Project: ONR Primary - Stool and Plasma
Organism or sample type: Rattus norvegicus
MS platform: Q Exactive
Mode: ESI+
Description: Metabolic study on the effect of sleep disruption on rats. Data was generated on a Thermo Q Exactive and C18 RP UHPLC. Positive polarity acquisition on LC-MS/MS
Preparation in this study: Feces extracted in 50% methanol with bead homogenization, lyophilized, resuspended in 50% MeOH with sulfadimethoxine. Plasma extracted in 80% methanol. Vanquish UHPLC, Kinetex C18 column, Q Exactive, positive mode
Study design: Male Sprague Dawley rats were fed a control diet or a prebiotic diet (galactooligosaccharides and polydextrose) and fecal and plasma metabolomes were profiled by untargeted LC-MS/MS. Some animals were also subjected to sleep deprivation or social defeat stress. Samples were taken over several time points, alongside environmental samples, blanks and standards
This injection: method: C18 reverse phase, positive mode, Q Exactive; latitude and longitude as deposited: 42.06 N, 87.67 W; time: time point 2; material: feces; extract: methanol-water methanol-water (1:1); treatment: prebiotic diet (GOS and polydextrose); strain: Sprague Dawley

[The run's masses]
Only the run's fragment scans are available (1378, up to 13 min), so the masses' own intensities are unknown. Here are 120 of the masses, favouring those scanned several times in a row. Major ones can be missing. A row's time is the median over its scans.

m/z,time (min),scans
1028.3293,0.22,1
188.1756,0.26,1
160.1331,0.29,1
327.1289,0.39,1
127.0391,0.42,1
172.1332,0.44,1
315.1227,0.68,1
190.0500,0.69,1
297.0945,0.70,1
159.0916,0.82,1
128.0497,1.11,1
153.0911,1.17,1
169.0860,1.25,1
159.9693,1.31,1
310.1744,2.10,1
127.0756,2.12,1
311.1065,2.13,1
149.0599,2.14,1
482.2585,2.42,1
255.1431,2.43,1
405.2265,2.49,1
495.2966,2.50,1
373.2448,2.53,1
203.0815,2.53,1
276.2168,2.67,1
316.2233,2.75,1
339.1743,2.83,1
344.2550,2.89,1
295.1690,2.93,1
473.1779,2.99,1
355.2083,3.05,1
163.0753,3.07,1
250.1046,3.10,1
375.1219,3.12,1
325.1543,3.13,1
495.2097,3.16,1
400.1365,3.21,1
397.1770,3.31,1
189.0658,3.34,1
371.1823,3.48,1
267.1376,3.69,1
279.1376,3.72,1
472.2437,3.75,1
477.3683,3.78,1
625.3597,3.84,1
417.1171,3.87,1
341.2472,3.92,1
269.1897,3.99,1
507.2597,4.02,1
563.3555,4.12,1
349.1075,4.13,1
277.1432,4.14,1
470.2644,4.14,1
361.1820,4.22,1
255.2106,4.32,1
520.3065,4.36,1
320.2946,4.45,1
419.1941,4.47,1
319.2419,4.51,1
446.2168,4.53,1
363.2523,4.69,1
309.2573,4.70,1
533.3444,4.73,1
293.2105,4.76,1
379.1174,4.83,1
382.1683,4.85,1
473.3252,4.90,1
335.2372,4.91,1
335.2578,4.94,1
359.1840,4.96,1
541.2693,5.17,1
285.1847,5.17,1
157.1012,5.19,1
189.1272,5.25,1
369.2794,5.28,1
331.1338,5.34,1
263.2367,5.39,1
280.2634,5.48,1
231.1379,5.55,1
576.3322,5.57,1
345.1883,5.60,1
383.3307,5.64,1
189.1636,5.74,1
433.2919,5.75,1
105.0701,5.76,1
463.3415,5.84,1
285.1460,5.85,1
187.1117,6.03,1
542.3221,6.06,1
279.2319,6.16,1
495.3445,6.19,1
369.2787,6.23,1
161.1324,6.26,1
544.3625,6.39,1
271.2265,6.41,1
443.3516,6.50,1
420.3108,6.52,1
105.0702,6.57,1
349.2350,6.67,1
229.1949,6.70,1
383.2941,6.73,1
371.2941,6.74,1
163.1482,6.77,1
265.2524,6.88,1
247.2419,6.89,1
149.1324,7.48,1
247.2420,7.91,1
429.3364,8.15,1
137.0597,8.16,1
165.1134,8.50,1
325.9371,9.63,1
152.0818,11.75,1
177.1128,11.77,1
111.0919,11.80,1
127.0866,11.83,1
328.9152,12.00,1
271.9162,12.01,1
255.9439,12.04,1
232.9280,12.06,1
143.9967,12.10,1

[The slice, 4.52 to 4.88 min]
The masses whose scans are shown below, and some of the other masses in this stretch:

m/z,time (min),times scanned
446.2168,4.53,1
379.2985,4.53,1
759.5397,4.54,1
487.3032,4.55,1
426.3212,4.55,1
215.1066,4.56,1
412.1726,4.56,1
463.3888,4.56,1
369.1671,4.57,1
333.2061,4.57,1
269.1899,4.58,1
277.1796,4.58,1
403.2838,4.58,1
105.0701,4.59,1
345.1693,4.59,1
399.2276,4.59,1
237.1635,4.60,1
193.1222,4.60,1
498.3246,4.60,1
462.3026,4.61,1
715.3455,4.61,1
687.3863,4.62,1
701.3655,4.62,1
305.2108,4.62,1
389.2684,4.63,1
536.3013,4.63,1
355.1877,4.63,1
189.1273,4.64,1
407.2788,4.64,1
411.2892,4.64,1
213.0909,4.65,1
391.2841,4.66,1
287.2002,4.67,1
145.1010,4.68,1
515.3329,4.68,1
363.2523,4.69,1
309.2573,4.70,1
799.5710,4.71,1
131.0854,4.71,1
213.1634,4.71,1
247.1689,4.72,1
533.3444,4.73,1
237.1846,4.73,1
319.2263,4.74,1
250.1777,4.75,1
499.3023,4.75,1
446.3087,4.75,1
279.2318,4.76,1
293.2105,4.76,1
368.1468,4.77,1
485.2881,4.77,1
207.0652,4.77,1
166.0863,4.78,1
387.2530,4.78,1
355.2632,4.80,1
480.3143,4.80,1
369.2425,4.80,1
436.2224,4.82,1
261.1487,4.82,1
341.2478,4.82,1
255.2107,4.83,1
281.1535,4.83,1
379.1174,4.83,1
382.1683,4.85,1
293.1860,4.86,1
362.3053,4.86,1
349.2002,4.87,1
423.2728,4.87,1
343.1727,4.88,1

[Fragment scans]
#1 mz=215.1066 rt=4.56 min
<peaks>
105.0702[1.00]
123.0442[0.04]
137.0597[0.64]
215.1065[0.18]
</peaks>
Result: Composition C14H15O2+; not identified further. Estimated probability 1.00.
Peaks:
- 215.1065 C14H15O2+ (precursor)
- 137.0597 C8H9O2+ loss of C6H6
- 123.0442 C7H7O2+ loss of C7H8
- 105.0702 C8H9+

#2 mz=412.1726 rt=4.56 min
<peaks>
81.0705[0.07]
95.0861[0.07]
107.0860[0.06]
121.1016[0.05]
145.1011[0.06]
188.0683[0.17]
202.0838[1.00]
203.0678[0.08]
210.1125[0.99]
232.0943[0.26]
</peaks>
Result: Low-mass fragments fit 145.1011 C11H13+, 121.1016 C9H13+, 107.0860 C8H11+, 95.0861 C7H11+, 81.0705 C6H9+.

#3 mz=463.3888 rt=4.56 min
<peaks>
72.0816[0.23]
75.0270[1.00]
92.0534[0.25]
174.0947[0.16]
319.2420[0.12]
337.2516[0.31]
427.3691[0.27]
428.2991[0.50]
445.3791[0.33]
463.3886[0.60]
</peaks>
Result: Ion formula probably C28H51N2O3+.

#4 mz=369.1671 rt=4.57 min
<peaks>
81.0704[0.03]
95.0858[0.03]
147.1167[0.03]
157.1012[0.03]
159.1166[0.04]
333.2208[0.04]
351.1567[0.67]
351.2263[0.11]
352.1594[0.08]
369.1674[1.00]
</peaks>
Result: Ion C20H26NaO5+, likely [M+Na]+ of C20H26O5; structure open. Estimated probability 0.90.
Peaks:
- 369.1674 C20H26NaO5+ (precursor)
- 351.1567 C20H24NaO4+ loss of H2O
- 159.1166 C12H15+
- 157.1012 C12H13+
- 147.1167 C11H15+
- 95.0858 C7H11+
- 81.0704 C6H9+

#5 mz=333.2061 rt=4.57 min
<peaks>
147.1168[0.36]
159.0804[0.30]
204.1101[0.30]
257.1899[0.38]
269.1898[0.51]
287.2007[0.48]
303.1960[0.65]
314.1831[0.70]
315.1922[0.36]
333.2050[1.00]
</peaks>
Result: Ion C20H29O4+, likely [M+H]+ of C20H28O4; structure open. Estimated probability 0.90.
Peaks:
- 333.2050 C20H29O4+ (precursor)
- 303.1960 C19H27O3+ loss of CH2O
- 287.2007 C19H27O2+ loss of CH2O2
- 269.1898 C19H25O+ loss of CH2O2 + H2O
- 257.1899 C18H25O+ loss of C2H4O3
- 159.0804 C11H11O+
- 147.1168 C11H15+

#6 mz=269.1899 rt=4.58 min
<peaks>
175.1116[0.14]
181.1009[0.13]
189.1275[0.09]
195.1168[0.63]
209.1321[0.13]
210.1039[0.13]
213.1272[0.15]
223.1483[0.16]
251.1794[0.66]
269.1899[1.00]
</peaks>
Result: Composition C19H25O+; not identified further. Estimated probability 1.00.
Peaks:
- 269.1899 C19H25O+ (precursor)
- 251.1794 C19H23+ loss of H2O
- 223.1483 C17H19+ loss of C2H6O
- 213.1272 C15H17O+ loss of C4H8
- 209.1321 C16H17+ loss of C3H8O
- 195.1168 C15H15+ loss of C4H10O
- 189.1275 C13H17O+ loss of C6H8
- 181.1009 C14H13+ loss of C5H12O
- 175.1116 C12H15O+ loss of C7H10

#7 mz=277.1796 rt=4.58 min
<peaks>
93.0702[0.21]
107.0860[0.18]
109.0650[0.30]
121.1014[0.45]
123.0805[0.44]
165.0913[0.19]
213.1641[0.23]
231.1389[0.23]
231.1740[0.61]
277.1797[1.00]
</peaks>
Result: Level 3: related to the [M+H]+ ion of pinusolidic acid, C=C1CCC2C(C)(C(=O)O)CCCC2(C)C1CCC1=CCOC1=O, with -C3H4O (-56.0262 Da). (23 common, 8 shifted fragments) Likely C17H24O3, observed as [M+H]+. The formula is firmer than the structure.
Peaks:
- 277.1797 C17H25O3+ (precursor)
- 231.1740 C16H23O+ loss of CH2O2
- 231.1389 C15H19O2+ loss of C2H6O
- 213.1641 C16H21+ loss of CH2O2 + H2O
- 123.0805 C8H11O+
- 121.1014 C9H13+
- 109.0650 C7H9O+
- 107.0860 C8H11+
- 93.0702 C7H9+

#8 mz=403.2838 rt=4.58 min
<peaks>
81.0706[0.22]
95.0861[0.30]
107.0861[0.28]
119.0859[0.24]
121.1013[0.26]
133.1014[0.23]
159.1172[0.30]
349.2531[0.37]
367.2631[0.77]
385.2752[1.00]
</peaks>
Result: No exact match. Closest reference: Gitoxigenin, CC12CCC(O)CC1CCC1C2CCC2(C)C(C3=CC(=O)OC3)C(O)CC12O ([M+H-H2O]+ 373.2373), shifted by +30.0470 (+C2H6). (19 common, 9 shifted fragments) That gives C25H39O4+. The formula is firmer than the structure.
Peaks:
- 385.2752 C25H37O3+ loss of H2O
- 367.2631 C25H35O2+ loss of 2 H2O
- 349.2531 C25H33O+ loss of 3 H2O
- 159.1172 C12H15+
- 133.1014 C10H13+
- 121.1013 C9H13+
- 119.0859 C9H11+
- 107.0861 C8H11+
- 95.0861 C7H11+
- 81.0706 C6H9+

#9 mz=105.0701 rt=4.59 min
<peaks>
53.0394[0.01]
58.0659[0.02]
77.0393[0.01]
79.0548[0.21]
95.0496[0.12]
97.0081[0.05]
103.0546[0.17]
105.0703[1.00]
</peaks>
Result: Composition C8H9+; not identified further. Possibly formed in the source.

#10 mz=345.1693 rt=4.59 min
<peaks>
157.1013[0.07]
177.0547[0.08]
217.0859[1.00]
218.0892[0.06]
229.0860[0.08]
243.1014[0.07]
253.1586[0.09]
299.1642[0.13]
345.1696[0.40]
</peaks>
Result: Composition C20H25O5+; not identified further. Estimated probability 1.00.
Peaks:
- 345.1696 C20H25O5+ (precursor)
- 299.1642 C19H23O3+ loss of CH2O2
- 253.1586 C18H21O+ loss of C2H4O4
- 243.1014 C15H15O3+
- 229.0860 C14H13O3+
- 217.0859 C13H13O3+
- 177.0547 C10H9O3+
- 157.1013 C12H13+

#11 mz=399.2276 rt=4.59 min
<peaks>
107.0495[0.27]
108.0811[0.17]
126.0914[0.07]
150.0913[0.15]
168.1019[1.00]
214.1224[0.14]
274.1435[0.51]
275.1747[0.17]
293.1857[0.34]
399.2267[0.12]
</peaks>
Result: Ion C23H31N2O4+, likely [M+H]+ of C23H30N2O4; structure open. Estimated probability 0.83.
Peaks:
- 399.2267 C23H31N2O4+ (precursor)
- 293.1857 C16H25N2O3+
- 274.1435 C16H20NO3+
- 214.1224 C14H16NO+
- 168.1019 C9H14NO2+
- 150.0913 C9H12NO+
- 126.0914 C7H12NO+
- 108.0811 C7H10N+
- 107.0495 C7H7O+

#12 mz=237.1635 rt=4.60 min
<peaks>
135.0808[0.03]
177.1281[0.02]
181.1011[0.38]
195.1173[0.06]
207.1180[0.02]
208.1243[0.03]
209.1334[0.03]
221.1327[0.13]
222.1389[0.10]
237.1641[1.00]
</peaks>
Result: Composition C18H21+; not identified further. Estimated probability 0.93.
Peaks:
- 237.1641 C18H21+ (precursor)
- 221.1327 C17H17+ loss of CH4
- 209.1334 C16H17+ loss of C2H4
- 207.1180 C16H15+ loss of C2H6
- 195.1173 C15H15+ loss of C3H6
- 181.1011 C14H13+ loss of C4H8

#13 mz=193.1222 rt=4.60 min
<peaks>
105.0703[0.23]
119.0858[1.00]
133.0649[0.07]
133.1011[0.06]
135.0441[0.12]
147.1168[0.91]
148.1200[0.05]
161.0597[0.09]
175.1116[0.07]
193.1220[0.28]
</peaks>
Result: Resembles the [M+H-H2O]+ spectrum of Methyl jasmonate (CCC=CCC1C(=O)CCC1CC(=O)OC, m/z 207.1380); the precursor differs by -CH2. 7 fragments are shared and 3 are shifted. That gives C12H17O2+. Treat the relationship as a lead only.
Peaks:
- 193.1220 C12H17O2+ (precursor)
- 175.1116 C12H15O+ loss of H2O
- 147.1168 C11H15+ loss of CH2O2
- 133.1011 C10H13+ loss of C2H4O2
- 133.0649 C9H9O+ loss of C3H8O
- 119.0858 C9H11+ loss of C3H6O2
- 105.0703 C8H9+ loss of C4H8O2

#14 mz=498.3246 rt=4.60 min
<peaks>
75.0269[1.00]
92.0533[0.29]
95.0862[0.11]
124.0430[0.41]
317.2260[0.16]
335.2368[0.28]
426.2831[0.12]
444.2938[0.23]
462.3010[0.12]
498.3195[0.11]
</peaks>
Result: Ion formula probably C27H48NO5S+. This ion alone may not settle the call. Estimated probability 0.59.
Peaks:
- 498.3195 C27H48NO5S+ (precursor)
- 444.2938 C27H42NO2S+ loss of 3 H2O
- 426.2831 C27H40NOS+
- 335.2368 C24H31O+
- 317.2260 C24H29+
- 124.0430 C3H10NO2S+
- 95.0862 C7H11+
- 92.0533 C3H10NS+
- 75.0269 C3H7S+

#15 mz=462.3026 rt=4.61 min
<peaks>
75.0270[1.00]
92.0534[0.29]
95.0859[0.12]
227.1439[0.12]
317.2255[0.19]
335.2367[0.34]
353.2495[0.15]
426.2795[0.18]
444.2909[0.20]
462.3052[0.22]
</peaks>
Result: [M+H-H2O]+ of C27H45NO4S; best candidate, uncertain: CSCCNC(=O)CCC(C)C1CCC2C3C(=O)CC4CC(O)CCC4(C)C3CC(O)C12C. Estimated probability 0.53.
Peaks:
- 462.3052 C27H44NO3S+ (precursor)
- 335.2367 C24H31O+
- 227.1439 C16H19O+
- 95.0859 C7H11+
- 92.0534 C3H10NS+
- 75.0270 C3H7S+
Chance of each structure for C27H45NO4S [M+H-H2O]+:
- CSCCNC(=O)CCC(C)C1CCC2C3C(=O)CC4CC(O)CCC4(C)C3CC(O)C12C (0.53)
- something else (0.47)

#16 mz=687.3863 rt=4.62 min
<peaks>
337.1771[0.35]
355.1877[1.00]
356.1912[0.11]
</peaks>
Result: Comes out with scan 5, and the two masses fit one molecule, C20H28O4, as [M+H]+ there and [2M+Na]+ here. So this ion is probably C40H56NaO8+.
Peaks:
- 355.1877 C20H28NaO4+
- 337.1771 C20H26NaO3+

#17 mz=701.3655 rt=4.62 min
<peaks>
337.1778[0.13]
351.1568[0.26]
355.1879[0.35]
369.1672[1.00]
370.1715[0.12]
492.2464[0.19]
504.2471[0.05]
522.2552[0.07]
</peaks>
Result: Ion formula probably C40H54NaO9+. Estimated probability 0.60.
Peaks:
- 369.1672 C20H26NaO5+
- 355.1879 C20H28NaO4+
- 351.1568 C20H24NaO4+
- 337.1778 C20H26NaO3+

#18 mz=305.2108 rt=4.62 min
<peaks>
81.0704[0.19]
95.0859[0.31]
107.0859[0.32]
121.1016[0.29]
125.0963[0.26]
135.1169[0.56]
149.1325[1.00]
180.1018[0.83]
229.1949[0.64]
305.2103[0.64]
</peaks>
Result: Composition C19H29O3+; not identified further. Estimated probability 1.00.
Peaks:
- 305.2103 C19H29O3+ (precursor)
- 229.1949 C17H25+ loss of C2H4O3
- 149.1325 C11H17+
- 135.1169 C10H15+
- 125.0963 C8H13O+
- 121.1016 C9H13+
- 107.0859 C8H11+
- 95.0859 C7H11+
- 81.0704 C6H9+

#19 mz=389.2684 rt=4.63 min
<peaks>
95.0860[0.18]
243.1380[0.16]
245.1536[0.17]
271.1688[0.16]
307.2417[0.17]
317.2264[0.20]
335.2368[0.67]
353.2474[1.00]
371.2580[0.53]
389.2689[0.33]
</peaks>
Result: Composition C24H37O4+; not identified further. Estimated probability 1.00.
Peaks:
- 389.2689 C24H37O4+ (precursor)
- 371.2580 C24H35O3+ loss of H2O
- 353.2474 C24H33O2+ loss of 2 H2O
- 335.2368 C24H31O+ loss of 3 H2O
- 317.2264 C24H29+
- 307.2417 C23H31+
- 271.1688 C18H23O2+
- 245.1536 C16H21O2+
- 243.1380 C16H19O2+
- 95.0860 C7H11+

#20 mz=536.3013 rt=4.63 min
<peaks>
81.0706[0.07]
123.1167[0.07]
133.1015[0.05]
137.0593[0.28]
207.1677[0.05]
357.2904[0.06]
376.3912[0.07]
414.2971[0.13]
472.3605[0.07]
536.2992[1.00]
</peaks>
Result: Low-mass fragments fit 133.1015 C10H13+, 123.1167 C9H15+.

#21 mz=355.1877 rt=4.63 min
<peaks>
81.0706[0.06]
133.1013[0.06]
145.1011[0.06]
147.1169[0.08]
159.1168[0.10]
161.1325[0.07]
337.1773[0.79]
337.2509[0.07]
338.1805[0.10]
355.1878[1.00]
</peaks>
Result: Comes out with scan 5, and the two masses fit one molecule, C20H28O4, as [M+H]+ there and [M+Na]+ here. So this ion is probably C20H28NaO4+.
Peaks:
- 355.1878 C20H28NaO4+ (precursor)
- 337.1773 C20H26NaO3+ loss of H2O
- 161.1325 C12H17+
- 159.1168 C12H15+
- 147.1169 C11H15+
- 145.1011 C11H13+
- 133.1013 C10H13+
- 81.0706 C6H9+

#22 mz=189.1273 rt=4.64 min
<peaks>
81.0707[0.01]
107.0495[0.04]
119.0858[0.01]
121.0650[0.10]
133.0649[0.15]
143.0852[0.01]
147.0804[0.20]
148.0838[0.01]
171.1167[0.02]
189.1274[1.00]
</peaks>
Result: Composition C13H17O+; not identified further. Estimated probability 1.00.
Peaks:
- 189.1274 C13H17O+ (precursor)
- 171.1167 C13H15+ loss of H2O
- 147.0804 C10H11O+ loss of C3H6
- 143.0852 C11H11+ loss of C2H6O
- 133.0649 C9H9O+ loss of C4H8
- 121.0650 C8H9O+ loss of C5H8
- 119.0858 C9H11+ loss of C4H6O
- 107.0495 C7H7O+ loss of C6H10
- 81.0707 C6H9+

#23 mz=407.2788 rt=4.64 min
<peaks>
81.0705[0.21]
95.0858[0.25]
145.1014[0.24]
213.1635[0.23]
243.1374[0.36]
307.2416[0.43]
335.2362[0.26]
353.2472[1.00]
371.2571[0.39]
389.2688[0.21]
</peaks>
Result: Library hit: 3-alpha-7-beta-12-keto; C24H38O5; [M+H]+; CC(CCC(=O)O)C1CCC2C3C(O)CC4CC(O)CCC4(C)C3CC(=O)C12C.
Peaks:
- 389.2688 C24H37O4+ loss of H2O
- 353.2472 C24H33O2+ loss of 3 H2O
- 335.2362 C24H31O+
- 307.2416 C23H31+
- 213.1635 C16H21+
- 145.1014 C11H13+
- 95.0858 C7H11+
- 81.0705 C6H9+

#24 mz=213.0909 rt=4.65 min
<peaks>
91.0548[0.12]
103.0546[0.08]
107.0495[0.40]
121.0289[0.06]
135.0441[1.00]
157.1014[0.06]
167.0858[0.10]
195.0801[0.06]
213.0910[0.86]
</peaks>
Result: Composition C14H13O2+; not identified further. Estimated probability 1.00. Class: Stilbenes.
Peaks:
- 213.0910 C14H13O2+ (precursor)
- 195.0801 C14H11O+ loss of H2O
- 167.0858 C13H11+ loss of CH2O2
- 157.1014 C12H13+ loss of C2O2
- 135.0441 C8H7O2+ loss of C6H6
- 121.0289 C7H5O2+ loss of C7H8
- 107.0495 C7H7O+
- 103.0546 C8H7+
- 91.0548 C7H7+

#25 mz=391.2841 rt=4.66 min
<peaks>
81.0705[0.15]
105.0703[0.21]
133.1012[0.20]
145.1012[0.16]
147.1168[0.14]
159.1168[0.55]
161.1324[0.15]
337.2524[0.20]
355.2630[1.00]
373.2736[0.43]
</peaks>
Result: Ion C24H39O4+, likely [M+H]+ of C24H38O4; structure open. Estimated probability 0.81.
Peaks:
- 373.2736 C24H37O3+ loss of H2O
- 355.2630 C24H35O2+ loss of 2 H2O
- 337.2524 C24H33O+ loss of 3 H2O
- 161.1324 C12H17+
- 159.1168 C12H15+
- 147.1168 C11H15+
- 145.1012 C11H13+
- 133.1012 C10H13+
- 105.0703 C8H9+
- 81.0705 C6H9+
Chance of each structure for C24H38O4 [M+H]+:
- CC(CCC(=O)O)C1CCC2C3CC(=O)C4CC(O)CCC4(C)C3CCC12C (0.09)
- 3beta,7beta-Dihydroxychol-5-en-24-oic Acid, CC(CCC(=O)O)C1CCC2C3C(O)C=C4CC(O)CCC4(C)C3CCC12C (0.05)
- something else (0.86)

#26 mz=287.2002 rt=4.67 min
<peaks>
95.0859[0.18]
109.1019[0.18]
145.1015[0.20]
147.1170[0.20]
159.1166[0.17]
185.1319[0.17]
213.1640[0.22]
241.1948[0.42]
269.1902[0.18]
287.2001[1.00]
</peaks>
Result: Composition C19H27O2+; not identified further. Estimated probability 1.00.
Peaks:
- 287.2001 C19H27O2+ (precursor)
- 269.1902 C19H25O+ loss of H2O
- 241.1948 C18H25+ loss of CH2O2
- 213.1640 C16H21+ loss of C3H6O2
- 185.1319 C14H17+
- 159.1166 C12H15+
- 147.1170 C11H15+
- 145.1015 C11H13+
- 109.1019 C8H13+
- 95.0859 C7H11+

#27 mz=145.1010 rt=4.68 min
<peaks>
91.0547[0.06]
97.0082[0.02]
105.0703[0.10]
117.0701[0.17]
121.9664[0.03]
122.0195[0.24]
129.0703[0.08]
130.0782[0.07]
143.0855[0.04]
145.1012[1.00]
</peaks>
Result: Composition C11H13+; not identified further. Estimated probability 1.00.
Peaks:
- 145.1012 C11H13+ (precursor)
- 130.0782 C10H10+•
- 129.0703 C10H9+ loss of CH4
- 117.0701 C9H9+ loss of C2H4
- 105.0703 C8H9+ loss of C3H4
- 91.0547 C7H7+ loss of C4H6
Chance of each structure for C11H14O [M+H-H2O]+:
- 4-methyl-1,2,3,4-tetrahydronaphthalen-1-ol, CC1CCC(O)c2ccccc21 (0.04)
- 1-methyl-3,4-dihydro-2H-naphthalen-1-ol, CC1(O)CCCc2ccccc21 (0.04)
- 2,2-dimethyl-1,3-dihydroinden-1-ol, CC1(C)Cc2ccccc2C1O (0.03)
- something else (0.89)

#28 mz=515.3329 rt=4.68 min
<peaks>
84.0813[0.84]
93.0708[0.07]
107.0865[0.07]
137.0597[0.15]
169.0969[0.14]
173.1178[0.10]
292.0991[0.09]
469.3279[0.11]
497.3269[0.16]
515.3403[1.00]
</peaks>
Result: Precursor loses CH2O2 to 469.3279. Formula candidates: C26H47N2O8+, score 0.82. The first would be C26H46N2O8 as [M+H]+. Under C26H47N2O8+: fragment formulas: 469.3279 C25H45N2O6+, 173.1178 C9H17O3+, 169.0969 C8H13N2O2+, 137.0597 C8H9O2+, 107.0865 C8H11+, 93.0708 C7H9+, 84.0813 C5H10N+.

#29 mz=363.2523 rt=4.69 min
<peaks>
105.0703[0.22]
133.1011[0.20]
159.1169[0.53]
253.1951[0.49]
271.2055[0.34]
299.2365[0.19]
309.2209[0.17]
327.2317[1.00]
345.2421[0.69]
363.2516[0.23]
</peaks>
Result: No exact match. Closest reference: Digitoxigenin, CC12CCC(O)CC1CCC1C2CCC2(C)C(C3=CC(=O)OC3)CCC12O ([M+H]+ 375.2530), shifted by -12.0000 (-C). (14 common, 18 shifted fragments) So [M+H]+ of C22H34O4. The formula is firmer than the structure.
Peaks:
- 363.2516 C22H35O4+ (precursor)
- 345.2421 C22H33O3+ loss of H2O
- 327.2317 C22H31O2+ loss of 2 H2O
- 309.2209 C22H29O+ loss of 3 H2O
- 159.1169 C12H15+
- 133.1011 C10H13+
- 105.0703 C8H9+

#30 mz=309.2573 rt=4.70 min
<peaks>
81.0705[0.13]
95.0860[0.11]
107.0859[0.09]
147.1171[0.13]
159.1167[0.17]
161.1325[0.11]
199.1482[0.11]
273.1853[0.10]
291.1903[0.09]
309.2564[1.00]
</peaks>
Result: Low-mass fragments fit 161.1325 C12H17+, 159.1167 C12H15+, 147.1171 C11H15+, 107.0859 C8H11+, 95.0860 C7H11+, 81.0705 C6H9+.

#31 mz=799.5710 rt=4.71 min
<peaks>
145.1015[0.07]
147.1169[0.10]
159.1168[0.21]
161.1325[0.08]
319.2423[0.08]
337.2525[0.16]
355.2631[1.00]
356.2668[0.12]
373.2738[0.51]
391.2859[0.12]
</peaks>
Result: Composition C48H79O9+; not identified further. This ion alone may not settle the call. Estimated probability 0.90.
Peaks:
- 391.2859 C24H39O4+
- 373.2738 C24H37O3+
- 355.2631 C24H35O2+
- 337.2525 C24H33O+
- 319.2423 C24H31+
- 161.1325 C12H17+
- 159.1168 C12H15+
- 147.1169 C11H15+
- 145.1015 C11H13+

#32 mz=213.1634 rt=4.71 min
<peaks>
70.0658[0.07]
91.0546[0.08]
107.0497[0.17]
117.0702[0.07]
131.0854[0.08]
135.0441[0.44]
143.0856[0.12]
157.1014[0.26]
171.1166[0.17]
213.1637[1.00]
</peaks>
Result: Precursor loses C3H6 to 171.1166, C4H8 to 157.1014. Low-mass fragments fit 171.1166 C13H15+, 157.1014 C12H13+, 143.0856 C11H11+, 131.0854 C10H11+, 117.0702 C9H9+, 91.0546 C7H7+. Commonly read as 91.0546 (benzyl or tropylium), though other structures fit.

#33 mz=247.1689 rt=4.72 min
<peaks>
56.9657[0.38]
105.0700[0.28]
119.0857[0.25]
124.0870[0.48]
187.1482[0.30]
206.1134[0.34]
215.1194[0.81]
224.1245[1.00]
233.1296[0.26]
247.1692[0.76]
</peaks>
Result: Composition C16H23O2+; not identified further.

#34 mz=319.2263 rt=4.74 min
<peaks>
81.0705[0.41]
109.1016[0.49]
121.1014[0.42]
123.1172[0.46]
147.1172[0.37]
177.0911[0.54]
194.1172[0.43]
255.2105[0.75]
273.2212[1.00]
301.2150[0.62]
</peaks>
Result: Precursor loses CH2O2 to 273.2212, CH2O2 + H2O to 255.2105. Low-mass fragments fit 147.1172 C11H15+, 123.1172 C9H15+, 121.1014 C9H13+, 109.1016 C8H13+, 81.0705 C6H9+.

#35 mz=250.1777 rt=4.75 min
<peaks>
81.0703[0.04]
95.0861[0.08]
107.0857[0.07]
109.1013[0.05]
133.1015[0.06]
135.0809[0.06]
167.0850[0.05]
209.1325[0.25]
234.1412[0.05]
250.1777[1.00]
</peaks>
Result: Composition C13H25NNaO2+; not identified further. This ion alone may not settle the call.

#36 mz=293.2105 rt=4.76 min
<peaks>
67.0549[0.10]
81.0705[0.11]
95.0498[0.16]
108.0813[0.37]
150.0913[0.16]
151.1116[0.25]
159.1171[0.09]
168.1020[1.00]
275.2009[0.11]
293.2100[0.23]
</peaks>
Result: Composition C18H29O3+; not identified further. Some main peaks are unassigned, so the spectrum may be mixed.

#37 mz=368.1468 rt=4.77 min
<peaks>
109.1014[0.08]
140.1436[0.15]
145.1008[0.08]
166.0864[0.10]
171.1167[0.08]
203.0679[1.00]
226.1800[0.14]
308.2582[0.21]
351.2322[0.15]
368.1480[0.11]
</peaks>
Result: Low-mass fragments fit 171.1167 C13H15+, 145.1008 C11H13+, 140.1436 C9H18N+, 109.1014 C8H13+.

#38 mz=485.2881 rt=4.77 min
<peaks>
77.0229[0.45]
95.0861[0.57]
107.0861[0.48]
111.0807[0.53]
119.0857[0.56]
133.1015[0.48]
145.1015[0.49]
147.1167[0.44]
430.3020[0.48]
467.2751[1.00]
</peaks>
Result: Low-mass fragments fit 147.1167 C11H15+, 145.1015 C11H13+, 133.1015 C10H13+, 119.0857 C9H11+, 111.0807 C7H11O+, 107.0861 C8H11+, 95.0861 C7H11+, 77.0229 C2H5O3+.

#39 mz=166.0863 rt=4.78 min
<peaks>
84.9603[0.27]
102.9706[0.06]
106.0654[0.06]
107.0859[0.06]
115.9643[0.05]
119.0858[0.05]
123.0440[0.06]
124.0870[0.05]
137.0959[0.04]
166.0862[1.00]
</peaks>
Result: Ion C9H12NO2+, likely [M+H]+ of C9H11NO2; structure open.

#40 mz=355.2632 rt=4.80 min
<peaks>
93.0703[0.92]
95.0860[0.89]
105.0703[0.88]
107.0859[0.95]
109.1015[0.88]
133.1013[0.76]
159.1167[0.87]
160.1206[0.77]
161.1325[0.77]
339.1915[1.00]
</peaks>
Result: Ion formula probably C24H35O2+. Estimated probability 0.79.
Peaks:
- 161.1325 C12H17+
- 159.1167 C12H15+
- 133.1013 C10H13+
- 109.1015 C8H13+
- 107.0859 C8H11+
- 105.0703 C8H9+
- 95.0860 C7H11+
- 93.0703 C7H9+

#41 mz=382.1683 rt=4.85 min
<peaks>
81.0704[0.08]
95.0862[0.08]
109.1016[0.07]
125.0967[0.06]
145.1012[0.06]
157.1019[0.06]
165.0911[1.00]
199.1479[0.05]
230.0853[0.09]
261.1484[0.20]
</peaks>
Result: Ion formula probably C19H28NO5S+. Estimated probability 0.57.
Peaks:
- 261.1484 C16H21O3+
- 230.0853 C10H16NO3S+
- 199.1479 C15H19+
- 165.0911 C10H13O2+
- 157.1019 C12H13+
- 145.1012 C11H13+
- 125.0967 C8H13O+
- 109.1016 C8H13+
- 95.0862 C7H11+
- 81.0704 C6H9+

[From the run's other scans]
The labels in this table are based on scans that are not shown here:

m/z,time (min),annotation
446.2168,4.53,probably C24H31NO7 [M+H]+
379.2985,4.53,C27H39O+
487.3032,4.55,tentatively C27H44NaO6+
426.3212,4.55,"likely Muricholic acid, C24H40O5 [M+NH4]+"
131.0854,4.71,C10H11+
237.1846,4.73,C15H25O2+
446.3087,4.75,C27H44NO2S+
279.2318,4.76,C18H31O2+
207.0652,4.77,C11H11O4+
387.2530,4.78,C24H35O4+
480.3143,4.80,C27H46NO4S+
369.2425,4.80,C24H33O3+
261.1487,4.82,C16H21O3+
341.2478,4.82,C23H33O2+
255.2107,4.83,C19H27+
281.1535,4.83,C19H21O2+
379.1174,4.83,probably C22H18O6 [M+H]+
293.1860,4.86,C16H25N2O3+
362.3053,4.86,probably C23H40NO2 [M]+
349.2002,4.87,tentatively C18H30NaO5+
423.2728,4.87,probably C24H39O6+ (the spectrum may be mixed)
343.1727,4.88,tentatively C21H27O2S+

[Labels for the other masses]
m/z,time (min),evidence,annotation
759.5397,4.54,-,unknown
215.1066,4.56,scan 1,C14H15O2+
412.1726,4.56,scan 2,unknown
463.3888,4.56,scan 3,tentatively C28H51N2O3+
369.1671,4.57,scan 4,probably C20H26O5 [M+Na]+
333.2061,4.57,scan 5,probably C20H28O4 [M+H]+
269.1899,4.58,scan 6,C19H25O+
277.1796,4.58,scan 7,probably C17H24O3 [M+H]+
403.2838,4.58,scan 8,C25H39O4+
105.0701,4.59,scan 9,probably C8H9+
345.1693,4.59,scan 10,C20H25O5+
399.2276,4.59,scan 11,probably C23H30N2O4 [M+H]+
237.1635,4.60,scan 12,C18H21+
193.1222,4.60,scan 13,C12H17O2+
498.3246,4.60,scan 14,tentatively C27H48NO5S+
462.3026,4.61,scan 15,"tentatively CSCCNC(=O)CCC(C)C1CCC2C3C(=O)CC4CC(O)CCC4(C)C3CC(O)C12C, C27H45NO4S [M+H-H2O]+"
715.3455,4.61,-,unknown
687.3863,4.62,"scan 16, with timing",probably [2M+Na]+ of the molecule that gives 333.2061 (C20H28O4)
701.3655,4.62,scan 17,tentatively C40H54NaO9+
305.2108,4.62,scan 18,C19H29O3+
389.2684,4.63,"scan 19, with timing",probably [M+H-H2O]+ of the molecule that gives 407.2788 (putatively 3-alpha-7-beta-12-keto)
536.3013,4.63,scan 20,unknown
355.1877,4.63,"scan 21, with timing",probably [M+Na]+ of the molecule that gives 333.2061 (C20H28O4)
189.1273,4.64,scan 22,C13H17O+
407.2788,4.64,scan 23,"putatively 3-alpha-7-beta-12-keto, C24H38O5 [M+H]+"
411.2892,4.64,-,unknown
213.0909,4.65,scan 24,C14H13O2+
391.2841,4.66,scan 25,probably C24H38O4 [M+H]+
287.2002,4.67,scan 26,C19H27O2+
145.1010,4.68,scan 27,C11H13+
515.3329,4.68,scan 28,unknown
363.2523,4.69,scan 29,probably C22H34O4 [M+H]+
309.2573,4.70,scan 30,unknown
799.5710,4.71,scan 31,probably C48H79O9+
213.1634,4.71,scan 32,unknown
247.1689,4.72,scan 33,probably C16H23O2+
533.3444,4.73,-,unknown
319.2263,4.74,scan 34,unknown
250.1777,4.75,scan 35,probably C13H25NNaO2+
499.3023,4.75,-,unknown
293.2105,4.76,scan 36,probably C18H29O3+ (the spectrum may be mixed)
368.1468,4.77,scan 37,unknown
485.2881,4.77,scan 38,unknown
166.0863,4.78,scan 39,probably C9H11NO2 [M+H]+
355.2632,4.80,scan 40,tentatively C24H35O2+
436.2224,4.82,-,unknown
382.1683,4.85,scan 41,tentatively C19H28NO5S+

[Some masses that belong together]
- At 4.57 min, 3 masses probably come from one molecule, C20H28O4: 333.2061 [M+H]+, 355.1877 [M+Na]+ and 687.3863 [2M+Na]+.
- At 4.64 min, 2 masses probably come from one molecule, putatively 3-alpha-7-beta-12-keto (C24H38O5): 407.2788 [M+H]+ and 389.2684 [M+H-H2O]+.